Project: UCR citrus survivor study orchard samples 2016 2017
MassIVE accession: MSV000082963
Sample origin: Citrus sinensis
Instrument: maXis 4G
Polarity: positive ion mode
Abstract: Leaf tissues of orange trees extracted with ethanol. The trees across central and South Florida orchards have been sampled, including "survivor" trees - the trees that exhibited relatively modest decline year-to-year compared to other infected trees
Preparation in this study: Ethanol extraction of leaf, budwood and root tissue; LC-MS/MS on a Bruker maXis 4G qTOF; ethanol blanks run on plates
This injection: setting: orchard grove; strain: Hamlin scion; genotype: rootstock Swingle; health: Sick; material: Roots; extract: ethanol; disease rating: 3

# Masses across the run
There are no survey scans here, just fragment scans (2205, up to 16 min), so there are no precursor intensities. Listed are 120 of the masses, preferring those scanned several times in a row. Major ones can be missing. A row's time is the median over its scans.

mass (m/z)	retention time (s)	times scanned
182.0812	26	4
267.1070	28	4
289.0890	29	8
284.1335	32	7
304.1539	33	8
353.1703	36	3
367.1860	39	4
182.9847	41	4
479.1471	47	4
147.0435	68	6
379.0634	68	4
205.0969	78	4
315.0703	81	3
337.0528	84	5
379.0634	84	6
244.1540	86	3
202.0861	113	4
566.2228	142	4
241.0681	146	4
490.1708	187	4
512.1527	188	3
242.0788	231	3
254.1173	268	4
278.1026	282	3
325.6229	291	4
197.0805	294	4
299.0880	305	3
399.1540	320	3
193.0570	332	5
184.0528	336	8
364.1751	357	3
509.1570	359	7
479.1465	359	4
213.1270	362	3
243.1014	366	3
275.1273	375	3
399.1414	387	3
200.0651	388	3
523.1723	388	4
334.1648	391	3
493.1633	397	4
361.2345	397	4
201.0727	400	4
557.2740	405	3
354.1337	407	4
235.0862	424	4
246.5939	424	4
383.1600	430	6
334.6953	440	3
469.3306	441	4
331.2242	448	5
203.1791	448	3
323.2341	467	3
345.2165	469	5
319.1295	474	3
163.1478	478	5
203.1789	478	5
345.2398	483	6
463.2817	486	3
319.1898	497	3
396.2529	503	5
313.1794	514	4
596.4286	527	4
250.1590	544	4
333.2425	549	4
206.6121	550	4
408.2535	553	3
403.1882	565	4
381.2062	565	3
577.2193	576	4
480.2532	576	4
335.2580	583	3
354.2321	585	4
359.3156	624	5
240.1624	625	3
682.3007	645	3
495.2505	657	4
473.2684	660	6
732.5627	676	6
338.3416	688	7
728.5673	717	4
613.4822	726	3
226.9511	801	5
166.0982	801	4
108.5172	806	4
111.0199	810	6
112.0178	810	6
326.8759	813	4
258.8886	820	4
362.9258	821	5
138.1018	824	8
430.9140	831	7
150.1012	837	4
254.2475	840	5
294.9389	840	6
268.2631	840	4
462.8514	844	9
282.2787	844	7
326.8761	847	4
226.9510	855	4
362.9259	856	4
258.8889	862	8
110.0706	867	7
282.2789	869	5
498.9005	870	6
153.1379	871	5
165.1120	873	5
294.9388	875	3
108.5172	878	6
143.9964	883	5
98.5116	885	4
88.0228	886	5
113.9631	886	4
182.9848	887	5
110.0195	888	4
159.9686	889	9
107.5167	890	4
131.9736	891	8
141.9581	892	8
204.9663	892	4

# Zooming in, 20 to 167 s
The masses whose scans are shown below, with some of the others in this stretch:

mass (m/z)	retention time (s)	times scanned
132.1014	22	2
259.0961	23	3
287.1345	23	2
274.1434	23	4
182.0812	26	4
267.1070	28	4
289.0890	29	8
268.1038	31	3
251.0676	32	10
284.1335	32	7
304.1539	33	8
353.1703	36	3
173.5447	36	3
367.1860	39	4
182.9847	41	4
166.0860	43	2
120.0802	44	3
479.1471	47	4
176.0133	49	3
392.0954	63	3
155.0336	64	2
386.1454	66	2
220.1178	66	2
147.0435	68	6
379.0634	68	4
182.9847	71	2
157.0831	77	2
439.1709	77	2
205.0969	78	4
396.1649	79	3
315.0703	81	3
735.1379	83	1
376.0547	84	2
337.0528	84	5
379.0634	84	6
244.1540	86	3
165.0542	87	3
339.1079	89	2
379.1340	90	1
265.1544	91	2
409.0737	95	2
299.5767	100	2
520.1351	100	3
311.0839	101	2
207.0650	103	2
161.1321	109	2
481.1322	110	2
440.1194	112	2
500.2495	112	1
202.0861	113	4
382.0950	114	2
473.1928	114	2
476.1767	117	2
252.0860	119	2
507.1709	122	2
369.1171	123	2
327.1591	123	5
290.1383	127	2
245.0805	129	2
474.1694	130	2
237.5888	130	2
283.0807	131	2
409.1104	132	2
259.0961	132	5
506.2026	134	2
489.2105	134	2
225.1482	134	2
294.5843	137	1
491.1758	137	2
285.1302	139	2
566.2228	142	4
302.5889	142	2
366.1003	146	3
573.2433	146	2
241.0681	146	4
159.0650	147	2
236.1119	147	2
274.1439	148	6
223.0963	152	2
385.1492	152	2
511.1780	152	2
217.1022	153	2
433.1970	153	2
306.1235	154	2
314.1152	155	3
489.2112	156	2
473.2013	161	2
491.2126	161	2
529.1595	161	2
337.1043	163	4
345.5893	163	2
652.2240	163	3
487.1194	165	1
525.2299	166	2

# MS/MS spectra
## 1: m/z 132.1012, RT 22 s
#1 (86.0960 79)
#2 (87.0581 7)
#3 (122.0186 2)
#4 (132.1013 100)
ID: Likely formula C6H13NO2 ([M+H]+, ion C6H14NO2+). Confidence 0.87. Likely class: Carboxylic acids and derivatives.
Candidates for C6H13NO2 [M+H]+, with the chance of each: Isoleucine, CCC(C)C(N)C(=O)O (0.26); Leucine, CC(C)CC(N)C(=O)O (0.05); not listed (0.69)
Annotated peaks: m/z 86.0960 C5H12N+ (loss of CH2O2); m/z 132.1013 C6H14NO2+ precursor

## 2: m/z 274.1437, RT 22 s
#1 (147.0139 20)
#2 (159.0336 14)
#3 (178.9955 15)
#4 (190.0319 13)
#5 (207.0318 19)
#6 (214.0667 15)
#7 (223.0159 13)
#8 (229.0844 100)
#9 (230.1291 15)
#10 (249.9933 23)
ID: Ion formula probably C16H20NO3+. Much of the strong signal is not assigned to this ion.

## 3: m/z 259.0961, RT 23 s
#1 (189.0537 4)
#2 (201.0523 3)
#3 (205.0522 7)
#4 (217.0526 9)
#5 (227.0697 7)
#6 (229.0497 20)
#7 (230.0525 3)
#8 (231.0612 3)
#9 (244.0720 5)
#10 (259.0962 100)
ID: Likely formula C15H14O4 ([M+H]+, ion C15H15O4+). Confidence 0.87.
Candidates for C15H14O4 [M+H]+, with the chance of each: Xanthoxyletin, COc1c2c(cc3oc(=O)ccc13)OC(C)(C)C=C2 (0.24); 5-Methoxyseselin, COc1cc2c(c3oc(=O)ccc13)C=CC(C)(C)O2 (0.07); not listed (0.69)
Annotated peaks: m/z 189.0537 C11H9O3+ (loss of C4H6O); m/z 201.0523 C12H9O3+ (loss of C3H6O); m/z 227.0697 C14H11O3+ (loss of CH4O); m/z 229.0497 C13H9O4+ (loss of C2H6); m/z 259.0962 C15H15O4+ precursor

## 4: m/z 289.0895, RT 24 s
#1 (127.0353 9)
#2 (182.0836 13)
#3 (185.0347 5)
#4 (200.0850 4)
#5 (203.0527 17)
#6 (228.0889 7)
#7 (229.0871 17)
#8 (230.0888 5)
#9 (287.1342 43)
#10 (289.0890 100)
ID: Ion formula probably C10H18NaO8+. This scan alone may not settle the call.

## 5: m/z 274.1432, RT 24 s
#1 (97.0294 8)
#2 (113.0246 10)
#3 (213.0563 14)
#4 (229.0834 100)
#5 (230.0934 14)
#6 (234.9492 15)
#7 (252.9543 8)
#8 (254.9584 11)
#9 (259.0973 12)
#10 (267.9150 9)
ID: Ion formula probably C16H20NO3+. Confidence 0.82.
Candidates for C16H19NO3 [M+H]+, with the chance of each: CN(C)Cc1c(O)ccc2c3c(c(=O)oc12)CCCC3 (0.14); not listed (0.86)
Annotated peaks: m/z 97.0294 C5H5O2+; m/z 229.0834 C14H13O3+ (loss of C2H7N)

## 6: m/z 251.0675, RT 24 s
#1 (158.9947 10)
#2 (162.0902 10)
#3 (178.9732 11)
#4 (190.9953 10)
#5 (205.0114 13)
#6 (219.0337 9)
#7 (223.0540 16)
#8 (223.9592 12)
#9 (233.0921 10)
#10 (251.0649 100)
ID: Composition C14H12NaO3+; not identified further. This ion alone may not settle the call.

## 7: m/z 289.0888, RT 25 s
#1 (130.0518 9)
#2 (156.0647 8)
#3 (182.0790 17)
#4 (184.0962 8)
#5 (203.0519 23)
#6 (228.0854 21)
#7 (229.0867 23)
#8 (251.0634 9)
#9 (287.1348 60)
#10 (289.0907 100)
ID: Ion formula probably C12H17O8+. This scan alone may not settle the call.

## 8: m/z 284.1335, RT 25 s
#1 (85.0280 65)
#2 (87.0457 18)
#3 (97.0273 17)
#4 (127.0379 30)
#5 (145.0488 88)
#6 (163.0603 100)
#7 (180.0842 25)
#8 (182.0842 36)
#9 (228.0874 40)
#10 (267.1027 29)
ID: Ion formula probably C10H22NO8+. This scan alone may not settle the call. Confidence 0.82.
Annotated peaks: m/z 85.0280 C4H5O2+; m/z 97.0273 C5H5O2+; m/z 127.0379 C6H7O3+; m/z 145.0488 C6H9O4+; m/z 163.0603 C6H11O5+

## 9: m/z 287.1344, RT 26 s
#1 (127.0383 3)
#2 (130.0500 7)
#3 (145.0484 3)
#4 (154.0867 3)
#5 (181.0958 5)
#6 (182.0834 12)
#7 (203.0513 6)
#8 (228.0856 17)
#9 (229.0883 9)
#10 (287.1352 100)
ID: Likely formula C11H18N4O5 ([M+H]+, ion C11H19N4O5+). Confidence 0.88. Likely class: Carboxylic acids and derivatives. This scan alone may not settle the call.
Candidates for C11H18N4O5 [M+H]+, with the chance of each: NC(N)=NCCCC(C(=O)O)N1C(=O)CCC1C(=O)O (0.07); NC(N)=NCCCC(C(=O)O)N1CC(C(=O)O)CC1=O (0.06); not listed (0.87)
Annotated peaks: m/z 127.0383 C6H7O3+; m/z 130.0500 C5H8NO3+; m/z 145.0484 C6H9O4+; m/z 154.0867 C8H12NO2+; m/z 181.0958 C9H13N2O2+; m/z 228.0856 C10H14NO5+ (loss of CH5N3); m/z 287.1352 C11H19N4O5+ precursor

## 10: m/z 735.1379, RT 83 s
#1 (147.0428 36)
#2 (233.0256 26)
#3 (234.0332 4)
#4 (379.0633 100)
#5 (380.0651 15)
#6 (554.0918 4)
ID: Composition C30H32NaO20+; not identified further. Confidence 0.98.
Annotated peaks: m/z 147.0428 C9H7O2+; m/z 233.0256 C6H10NaO8+

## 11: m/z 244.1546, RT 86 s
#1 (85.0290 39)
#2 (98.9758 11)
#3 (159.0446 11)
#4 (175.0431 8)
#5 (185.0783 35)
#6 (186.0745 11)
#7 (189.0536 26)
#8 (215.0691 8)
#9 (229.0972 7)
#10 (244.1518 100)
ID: Lipid: CAR 5:1 (C12H21NO4, [M+H]+). The chain is known only by its carbons and double bonds.
Annotated peaks: m/z 85.0290 C4H5O2+; m/z 186.0745 C8H12NO4+ (loss of C4H10); m/z 244.1518 C12H22NO4+ precursor

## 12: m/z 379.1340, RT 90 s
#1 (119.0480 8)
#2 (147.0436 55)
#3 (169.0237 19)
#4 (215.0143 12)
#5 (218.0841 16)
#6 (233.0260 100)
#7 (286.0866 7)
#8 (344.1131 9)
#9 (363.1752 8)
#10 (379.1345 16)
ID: Candidate ion formulas, none certain: C18H23N2O5S+ 0.15.

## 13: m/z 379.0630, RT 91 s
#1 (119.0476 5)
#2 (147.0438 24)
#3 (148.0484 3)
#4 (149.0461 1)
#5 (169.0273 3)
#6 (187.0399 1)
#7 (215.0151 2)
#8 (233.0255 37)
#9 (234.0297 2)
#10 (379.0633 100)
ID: [M+Na]+ of C15H16O10; best candidate, uncertain: Coumaroyl + C6H9O8, O=C(C=Cc1ccc(O)cc1)OC(C(=O)O)C(O)C(O)C(O)C(=O)O. Confidence 0.64.
Candidates for C15H16O10 [M+Na]+, with the chance of each: Coumaroyl + C6H9O8, O=C(C=Cc1ccc(O)cc1)OC(C(=O)O)C(O)C(O)C(O)C(=O)O (0.64); not listed (0.36)
Annotated peaks: m/z 147.0438 C9H7O2+; m/z 215.0151 C6H8NaO7+; m/z 233.0255 C6H10NaO8+; m/z 379.0633 C15H16NaO10+ precursor

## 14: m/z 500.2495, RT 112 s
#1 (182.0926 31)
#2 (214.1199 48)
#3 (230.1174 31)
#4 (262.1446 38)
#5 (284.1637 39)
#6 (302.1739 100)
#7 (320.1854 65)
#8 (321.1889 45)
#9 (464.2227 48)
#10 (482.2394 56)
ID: Likely formula C24H37NO10 ([M+H]+, ion C24H38NO10+). Confidence 0.92.
Annotated peaks: m/z 230.1174 C14H16NO2+; m/z 262.1446 C15H20NO3+; m/z 302.1739 C18H24NO3+; m/z 320.1854 C18H26NO4+; m/z 321.1889 C15H29O7+; m/z 464.2227 C24H34NO8+ (loss of 2 H2O); m/z 482.2394 C24H36NO9+ (loss of H2O)

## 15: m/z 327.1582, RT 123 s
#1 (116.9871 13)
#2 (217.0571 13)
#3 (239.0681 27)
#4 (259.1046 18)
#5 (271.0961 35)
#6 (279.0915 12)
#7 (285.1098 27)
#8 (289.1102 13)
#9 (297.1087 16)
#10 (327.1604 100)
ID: Ion formula probably C20H23O4+.

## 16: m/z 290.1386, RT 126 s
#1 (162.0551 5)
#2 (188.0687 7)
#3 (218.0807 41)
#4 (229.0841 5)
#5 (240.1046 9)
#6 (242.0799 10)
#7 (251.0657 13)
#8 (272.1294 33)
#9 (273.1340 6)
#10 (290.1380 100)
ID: Likely formula C16H19NO4 ([M+H]+, ion C16H20NO4+). Confidence 0.87. Likely class: Quinolines and derivatives.
Candidates for C16H19NO4 [M+H]+, with the chance of each: Balfourodine, COc1cccc2c(=O)c3c(n(C)c12)OC(C(C)(C)O)C3 (0.12); COc1cccc2c3c(c(=O)n(C)c12)CC(C(C)(C)O)O3 (0.12); COc1c2c(nc3c(OC)cccc13)OC(C)(C)C(O)C2 (0.07); COc1c2c(nc3c(OC)cccc13)OC(C(C)(C)O)C2 (0.04); not listed (0.65)
Annotated peaks: m/z 162.0551 C9H8NO2+; m/z 188.0687 C11H10NO2+; m/z 218.0807 C12H12NO3+ (loss of C4H8O); m/z 229.0841 C14H13O3+ (loss of C2H7NO); m/z 242.0799 C14H12NO3+; m/z 272.1294 C16H18NO3+ (loss of H2O); m/z 290.1380 C16H20NO4+ precursor

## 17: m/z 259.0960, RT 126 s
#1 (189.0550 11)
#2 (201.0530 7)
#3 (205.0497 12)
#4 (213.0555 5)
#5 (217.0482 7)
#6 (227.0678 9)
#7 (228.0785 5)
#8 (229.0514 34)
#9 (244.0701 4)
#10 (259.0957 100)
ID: Likely formula C15H14O4 ([M+H]+, ion C15H15O4+). Confidence 0.87.
Candidates for C15H14O4 [M+H]+, with the chance of each: Xanthoxyletin, COc1c2c(cc3oc(=O)ccc13)OC(C)(C)C=C2 (0.24); 5-Methoxyseselin, COc1cc2c(c3oc(=O)ccc13)C=CC(C)(C)O2 (0.07); not listed (0.69)
Annotated peaks: m/z 189.0550 C11H9O3+ (loss of C4H6O); m/z 201.0530 C12H9O3+ (loss of C3H6O); m/z 205.0497 C11H9O4+ (loss of C4H6); m/z 213.0555 C13H9O3+ (loss of C2H6O); m/z 217.0482 C12H9O4+ (loss of C3H6); m/z 227.0678 C14H11O3+ (loss of CH4O); m/z 259.0957 C15H15O4+ precursor

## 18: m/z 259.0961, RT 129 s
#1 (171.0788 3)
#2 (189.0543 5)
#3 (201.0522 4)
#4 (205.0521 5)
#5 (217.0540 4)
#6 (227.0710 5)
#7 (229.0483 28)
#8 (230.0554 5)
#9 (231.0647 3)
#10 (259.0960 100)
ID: Composition C15H15O4+; not identified further. This scan alone may not settle the call. Confidence 0.97.
Candidates for C15H14O4 [M+H]+, with the chance of each: 5-Methoxyseselin, COc1cc2c(c3oc(=O)ccc13)C=CC(C)(C)O2 (0.06); Xanthoxyletin, COc1c2c(cc3oc(=O)ccc13)OC(C)(C)C=C2 (0.05); Alloxanthoxyletin, COc1cc2oc(=O)ccc2c2c1C=CC(C)(C)O2 (0.03); not listed (0.86)
Annotated peaks: m/z 171.0788 C12H11O+ (loss of C3H4O3); m/z 189.0543 C11H9O3+ (loss of C4H6O); m/z 201.0522 C12H9O3+ (loss of C3H6O); m/z 227.0710 C14H11O3+ (loss of CH4O); m/z 229.0483 C13H9O4+ (loss of C2H6); m/z 231.0647 C13H11O4+ (loss of C2H4); m/z 259.0960 C15H15O4+ precursor

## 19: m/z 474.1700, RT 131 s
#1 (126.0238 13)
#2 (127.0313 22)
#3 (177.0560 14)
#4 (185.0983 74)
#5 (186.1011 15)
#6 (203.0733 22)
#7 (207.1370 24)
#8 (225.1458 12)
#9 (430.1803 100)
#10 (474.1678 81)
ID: Neutral losses: CO2 to 430.1803.

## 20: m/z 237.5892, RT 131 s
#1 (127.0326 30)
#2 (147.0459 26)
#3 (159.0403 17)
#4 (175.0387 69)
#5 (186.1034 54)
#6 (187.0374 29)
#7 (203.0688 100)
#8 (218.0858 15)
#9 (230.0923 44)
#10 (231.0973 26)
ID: Unknown.

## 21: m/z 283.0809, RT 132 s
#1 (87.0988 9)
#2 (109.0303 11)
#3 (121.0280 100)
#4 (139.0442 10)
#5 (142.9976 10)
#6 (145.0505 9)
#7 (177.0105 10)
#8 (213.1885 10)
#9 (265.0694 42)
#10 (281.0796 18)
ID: Likely formula C13H14O7 ([M+H]+, ion C13H15O7+). Confidence 0.77.
Annotated peaks: m/z 121.0280 C7H5O2+; m/z 142.9976 C5H3O5+; m/z 265.0694 C13H13O6+ (loss of H2O)

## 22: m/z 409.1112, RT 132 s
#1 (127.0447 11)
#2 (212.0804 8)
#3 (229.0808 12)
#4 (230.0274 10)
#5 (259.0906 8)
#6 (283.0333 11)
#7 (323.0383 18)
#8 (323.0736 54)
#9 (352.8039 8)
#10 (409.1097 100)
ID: Ion formula probably C17H22NaO10+. This scan alone may not settle the call.

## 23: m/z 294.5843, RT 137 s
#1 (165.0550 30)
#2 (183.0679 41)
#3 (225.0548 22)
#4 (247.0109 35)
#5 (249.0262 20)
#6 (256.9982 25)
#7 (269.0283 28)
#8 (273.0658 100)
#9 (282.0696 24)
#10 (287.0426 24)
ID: No confident match or formula.

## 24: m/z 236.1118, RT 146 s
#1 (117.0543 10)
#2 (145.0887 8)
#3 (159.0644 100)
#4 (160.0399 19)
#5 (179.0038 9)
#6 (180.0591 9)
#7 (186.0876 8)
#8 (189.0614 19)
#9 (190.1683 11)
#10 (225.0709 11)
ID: Likely triacetin, CC(=O)OCC(COC(C)=O)OC(C)=O (C9H14O6, [M+NH4]+). This scan alone may not settle the call. Confidence 0.76.
Candidates for C9H14O6 [M+NH4]+, with the chance of each: triacetin, CC(=O)OCC(COC(C)=O)OC(C)=O (0.76); [2-acetyloxy-2-(2-oxopropoxy)ethyl] acetate, CC(=O)COC(COC(C)=O)OC(C)=O (0.03); 1,1-diacetyloxypropan-2-yl acetate, CC(=O)OC(C)C(OC(C)=O)OC(C)=O (0.03); not listed (0.18)
Annotated peaks: m/z 117.0543 C5H9O3+; m/z 159.0644 C7H11O4+ (loss of C2H7NO2)

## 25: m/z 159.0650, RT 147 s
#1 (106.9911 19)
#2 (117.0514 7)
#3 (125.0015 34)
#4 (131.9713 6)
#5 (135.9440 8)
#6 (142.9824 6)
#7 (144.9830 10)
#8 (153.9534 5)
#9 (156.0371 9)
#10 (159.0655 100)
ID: Composition C7H11O4+; not identified further. This scan alone may not settle the call.

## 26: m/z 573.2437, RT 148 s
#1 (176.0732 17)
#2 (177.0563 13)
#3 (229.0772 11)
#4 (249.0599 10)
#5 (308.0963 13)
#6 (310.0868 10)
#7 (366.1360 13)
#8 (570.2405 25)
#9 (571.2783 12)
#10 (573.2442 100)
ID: Ion formula probably C29H37N2O10+. This scan alone may not settle the call. Confidence 0.73.
Annotated peaks: m/z 229.0772 C16H9N2+; m/z 249.0599 C9H13O8+; m/z 308.0963 C11H18NO9+; m/z 310.0868 C21H12NO2+; m/z 366.1360 C14H24NO10+; m/z 573.2442 C29H37N2O10+ precursor

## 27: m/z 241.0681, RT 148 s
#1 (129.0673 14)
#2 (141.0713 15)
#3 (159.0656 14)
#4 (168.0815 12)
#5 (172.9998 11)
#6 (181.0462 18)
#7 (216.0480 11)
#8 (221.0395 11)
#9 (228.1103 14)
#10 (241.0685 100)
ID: Appears at about the same time as scan 24, and the two masses fit one molecule, C9H14O6, as [M+NH4]+ there and [M+Na]+ here. That would make the ion C9H14NaO6+.

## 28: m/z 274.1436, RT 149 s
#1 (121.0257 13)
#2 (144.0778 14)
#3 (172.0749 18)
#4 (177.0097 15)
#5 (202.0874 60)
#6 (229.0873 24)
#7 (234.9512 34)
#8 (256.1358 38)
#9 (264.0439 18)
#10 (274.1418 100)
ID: Ion formula probably C16H20NO3+.

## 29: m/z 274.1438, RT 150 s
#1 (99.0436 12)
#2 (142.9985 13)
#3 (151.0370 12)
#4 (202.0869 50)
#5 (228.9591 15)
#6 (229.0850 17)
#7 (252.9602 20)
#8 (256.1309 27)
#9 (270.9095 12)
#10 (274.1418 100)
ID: Ion formula probably C16H20NO3+.

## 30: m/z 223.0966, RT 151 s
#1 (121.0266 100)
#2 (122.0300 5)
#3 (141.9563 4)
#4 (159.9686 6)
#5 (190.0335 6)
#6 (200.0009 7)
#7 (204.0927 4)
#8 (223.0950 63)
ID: Likely formula C12H14O4 ([M+H]+, ion C12H15O4+). Confidence 0.91. Likely class: Benzene and substituted derivatives. This scan alone may not settle the call.
Annotated peaks: m/z 121.0266 C7H5O2+; m/z 223.0950 C12H15O4+ precursor

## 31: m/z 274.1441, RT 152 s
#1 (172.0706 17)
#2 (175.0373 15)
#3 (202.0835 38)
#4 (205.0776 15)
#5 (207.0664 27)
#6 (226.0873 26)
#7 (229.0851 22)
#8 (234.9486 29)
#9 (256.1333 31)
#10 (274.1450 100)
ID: Ion formula probably C16H20NO3+.

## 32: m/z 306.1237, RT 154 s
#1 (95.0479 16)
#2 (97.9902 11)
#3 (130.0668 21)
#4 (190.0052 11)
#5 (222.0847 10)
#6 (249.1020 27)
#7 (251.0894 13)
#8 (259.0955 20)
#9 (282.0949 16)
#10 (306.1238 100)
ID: Ion formula probably C18H16N3O2+. This scan alone may not settle the call.

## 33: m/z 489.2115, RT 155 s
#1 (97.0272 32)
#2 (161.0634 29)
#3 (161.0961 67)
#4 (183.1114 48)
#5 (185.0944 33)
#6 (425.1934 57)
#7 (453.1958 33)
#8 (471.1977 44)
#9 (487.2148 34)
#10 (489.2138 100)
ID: Ion formula probably C26H33O9+. This scan alone may not settle the call. Much of the strong signal is not assigned to this ion.

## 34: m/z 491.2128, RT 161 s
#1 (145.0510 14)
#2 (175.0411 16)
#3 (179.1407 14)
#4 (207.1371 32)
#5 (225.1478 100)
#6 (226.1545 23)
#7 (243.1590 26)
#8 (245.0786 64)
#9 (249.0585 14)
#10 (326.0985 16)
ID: Ion formula probably C22H35O12+. Confidence 0.82.
Annotated peaks: m/z 207.1371 C13H19O2+; m/z 225.1478 C13H21O3+; m/z 243.1590 C13H23O4+; m/z 245.0786 C14H13O4+; m/z 249.0585 C9H13O8+

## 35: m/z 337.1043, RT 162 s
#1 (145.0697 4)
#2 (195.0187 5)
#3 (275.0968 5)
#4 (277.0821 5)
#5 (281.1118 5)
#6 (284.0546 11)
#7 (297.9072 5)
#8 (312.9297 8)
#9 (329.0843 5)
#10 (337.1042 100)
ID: Ion formula probably C18H18NaO5+. This ion alone may not settle the call.

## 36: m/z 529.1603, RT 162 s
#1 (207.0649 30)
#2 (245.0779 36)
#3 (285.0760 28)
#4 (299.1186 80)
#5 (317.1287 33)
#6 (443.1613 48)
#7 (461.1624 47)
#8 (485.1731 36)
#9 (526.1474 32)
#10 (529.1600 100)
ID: Neutral losses: C3H2O3 to 443.1613.

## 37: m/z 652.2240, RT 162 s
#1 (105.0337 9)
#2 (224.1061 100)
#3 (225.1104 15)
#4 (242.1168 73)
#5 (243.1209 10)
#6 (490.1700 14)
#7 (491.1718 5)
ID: Ion formula probably C30H38NO15+. Confidence 0.57.
Annotated peaks: m/z 105.0337 C7H5O+; m/z 224.1061 C15H14NO+; m/z 242.1168 C15H16NO2+; m/z 490.1700 C24H28NO10+

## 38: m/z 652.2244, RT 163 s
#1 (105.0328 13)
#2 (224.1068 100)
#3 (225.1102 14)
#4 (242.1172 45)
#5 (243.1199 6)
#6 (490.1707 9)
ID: Ion formula probably C30H38NO15+. Confidence 0.57.
Annotated peaks: m/z 105.0328 C7H5O+; m/z 224.1068 C15H14NO+; m/z 242.1172 C15H16NO2+; m/z 490.1707 C24H28NO10+

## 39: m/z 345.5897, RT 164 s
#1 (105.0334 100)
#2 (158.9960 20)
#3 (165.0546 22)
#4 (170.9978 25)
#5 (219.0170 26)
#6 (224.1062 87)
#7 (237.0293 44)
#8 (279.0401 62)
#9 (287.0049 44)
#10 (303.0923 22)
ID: Unknown.

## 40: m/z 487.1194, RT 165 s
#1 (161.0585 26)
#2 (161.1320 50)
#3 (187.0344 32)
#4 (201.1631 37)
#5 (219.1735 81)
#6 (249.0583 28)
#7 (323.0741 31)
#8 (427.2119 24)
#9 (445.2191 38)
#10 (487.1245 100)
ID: Low-mass fragments fit 161.1320 C12H17+.

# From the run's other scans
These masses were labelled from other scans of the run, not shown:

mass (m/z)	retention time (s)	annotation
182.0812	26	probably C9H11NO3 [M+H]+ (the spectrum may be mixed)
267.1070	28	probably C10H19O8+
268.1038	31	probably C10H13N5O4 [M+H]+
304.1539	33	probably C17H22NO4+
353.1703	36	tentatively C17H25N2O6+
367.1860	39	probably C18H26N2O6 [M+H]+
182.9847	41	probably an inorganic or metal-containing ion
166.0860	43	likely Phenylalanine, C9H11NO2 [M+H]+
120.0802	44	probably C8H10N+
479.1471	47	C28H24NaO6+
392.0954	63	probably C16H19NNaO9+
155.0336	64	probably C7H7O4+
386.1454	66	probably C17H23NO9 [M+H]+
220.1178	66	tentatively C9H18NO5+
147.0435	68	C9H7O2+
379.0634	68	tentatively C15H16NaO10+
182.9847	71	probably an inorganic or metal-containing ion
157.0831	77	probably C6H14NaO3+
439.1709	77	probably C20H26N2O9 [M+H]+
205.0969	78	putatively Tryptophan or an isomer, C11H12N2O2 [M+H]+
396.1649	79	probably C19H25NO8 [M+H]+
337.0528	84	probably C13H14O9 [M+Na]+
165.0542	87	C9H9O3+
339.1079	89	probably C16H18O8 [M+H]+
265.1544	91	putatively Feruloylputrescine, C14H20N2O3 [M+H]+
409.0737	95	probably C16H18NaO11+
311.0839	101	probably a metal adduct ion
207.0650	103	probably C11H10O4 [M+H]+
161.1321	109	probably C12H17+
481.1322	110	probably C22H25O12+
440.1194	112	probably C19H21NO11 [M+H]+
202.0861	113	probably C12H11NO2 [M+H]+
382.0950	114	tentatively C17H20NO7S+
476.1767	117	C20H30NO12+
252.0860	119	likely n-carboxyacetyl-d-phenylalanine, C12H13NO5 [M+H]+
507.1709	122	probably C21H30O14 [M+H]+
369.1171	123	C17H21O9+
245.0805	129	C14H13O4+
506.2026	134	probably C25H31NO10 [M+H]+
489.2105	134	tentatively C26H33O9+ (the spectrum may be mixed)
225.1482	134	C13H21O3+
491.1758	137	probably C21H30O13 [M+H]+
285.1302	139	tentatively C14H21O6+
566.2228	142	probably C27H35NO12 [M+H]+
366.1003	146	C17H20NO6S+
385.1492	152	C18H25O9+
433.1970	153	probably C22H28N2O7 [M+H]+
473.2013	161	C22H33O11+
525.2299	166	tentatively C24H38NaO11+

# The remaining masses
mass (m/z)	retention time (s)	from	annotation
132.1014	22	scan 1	probably C6H13NO2 [M+H]+
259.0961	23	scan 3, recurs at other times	probably C15H14O4 [M+H]+ (perhaps background, or a peak's tail)
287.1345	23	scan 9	probably C11H18N4O5 [M+H]+
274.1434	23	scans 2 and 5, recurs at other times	tentatively C16H20NO3+ (the spectrum may be mixed) (perhaps background, or a peak's tail)
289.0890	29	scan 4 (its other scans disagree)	tentatively C10H18NaO8+
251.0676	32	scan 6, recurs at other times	probably C14H12NaO3+ (perhaps background, or a peak's tail)
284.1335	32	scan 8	tentatively C10H22NO8+
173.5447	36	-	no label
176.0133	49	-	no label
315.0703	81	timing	probably [M+H]+ of the molecule that gives 337.0528 (C13H14O9)
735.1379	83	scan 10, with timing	probably [2M+Na]+ of the molecule that gives 379.0634 (tentatively Coumaroyl + C6H9O8)
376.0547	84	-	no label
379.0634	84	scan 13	tentatively Coumaroyl + C6H9O8, C15H16O10 [M+Na]+
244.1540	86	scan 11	CAR 5:1, C12H21NO4 [M+H]+
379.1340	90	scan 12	no label
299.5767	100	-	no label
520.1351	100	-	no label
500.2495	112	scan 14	probably C24H37NO10 [M+H]+
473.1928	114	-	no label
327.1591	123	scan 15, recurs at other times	tentatively C20H23O4+ (perhaps background, or a peak's tail)
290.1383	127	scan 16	probably C16H19NO4 [M+H]+
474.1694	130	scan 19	no label
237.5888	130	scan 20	no label
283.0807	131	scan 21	probably C13H14O7 [M+H]+
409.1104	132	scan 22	tentatively C17H22NaO10+
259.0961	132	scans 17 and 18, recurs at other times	probably C15H14O4 [M+H]+ (perhaps background, or a peak's tail)
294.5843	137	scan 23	no label
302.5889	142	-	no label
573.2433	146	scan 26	tentatively C29H37N2O10+
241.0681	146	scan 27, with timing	probably [M+Na]+ of the molecule that gives 236.1119 (likely triacetin)
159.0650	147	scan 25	probably C7H11O4+
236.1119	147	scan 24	likely triacetin, C9H14O6 [M+NH4]+
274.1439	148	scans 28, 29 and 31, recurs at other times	tentatively C16H20NO3+ (perhaps background, or a peak's tail)
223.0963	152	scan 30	probably C12H14O4 [M+H]+
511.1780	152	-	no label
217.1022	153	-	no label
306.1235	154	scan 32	tentatively C18H16N3O2+
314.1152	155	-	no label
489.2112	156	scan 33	tentatively C26H33O9+ (the spectrum may be mixed)
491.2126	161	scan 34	tentatively C22H35O12+
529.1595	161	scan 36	no label
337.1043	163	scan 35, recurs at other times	tentatively C18H18NaO5+ (perhaps background, or a peak's tail)
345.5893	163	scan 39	no label
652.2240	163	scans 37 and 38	tentatively C30H38NO15+
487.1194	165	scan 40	no label

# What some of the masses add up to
- At 84 s, 2 masses probably come from one molecule, C13H14O9: 337.0528 [M+Na]+ and 315.0703 [M+H]+.
- At 84 s, 2 masses probably come from one molecule, tentatively Coumaroyl + C6H9O8 (C15H16O10): 379.0634 [M+Na]+ and 735.1379 [2M+Na]+.
- At 147 s, 2 masses probably come from one molecule, likely triacetin (C9H14O6): 236.1119 [M+NH4]+ and 241.0681 [M+Na]+.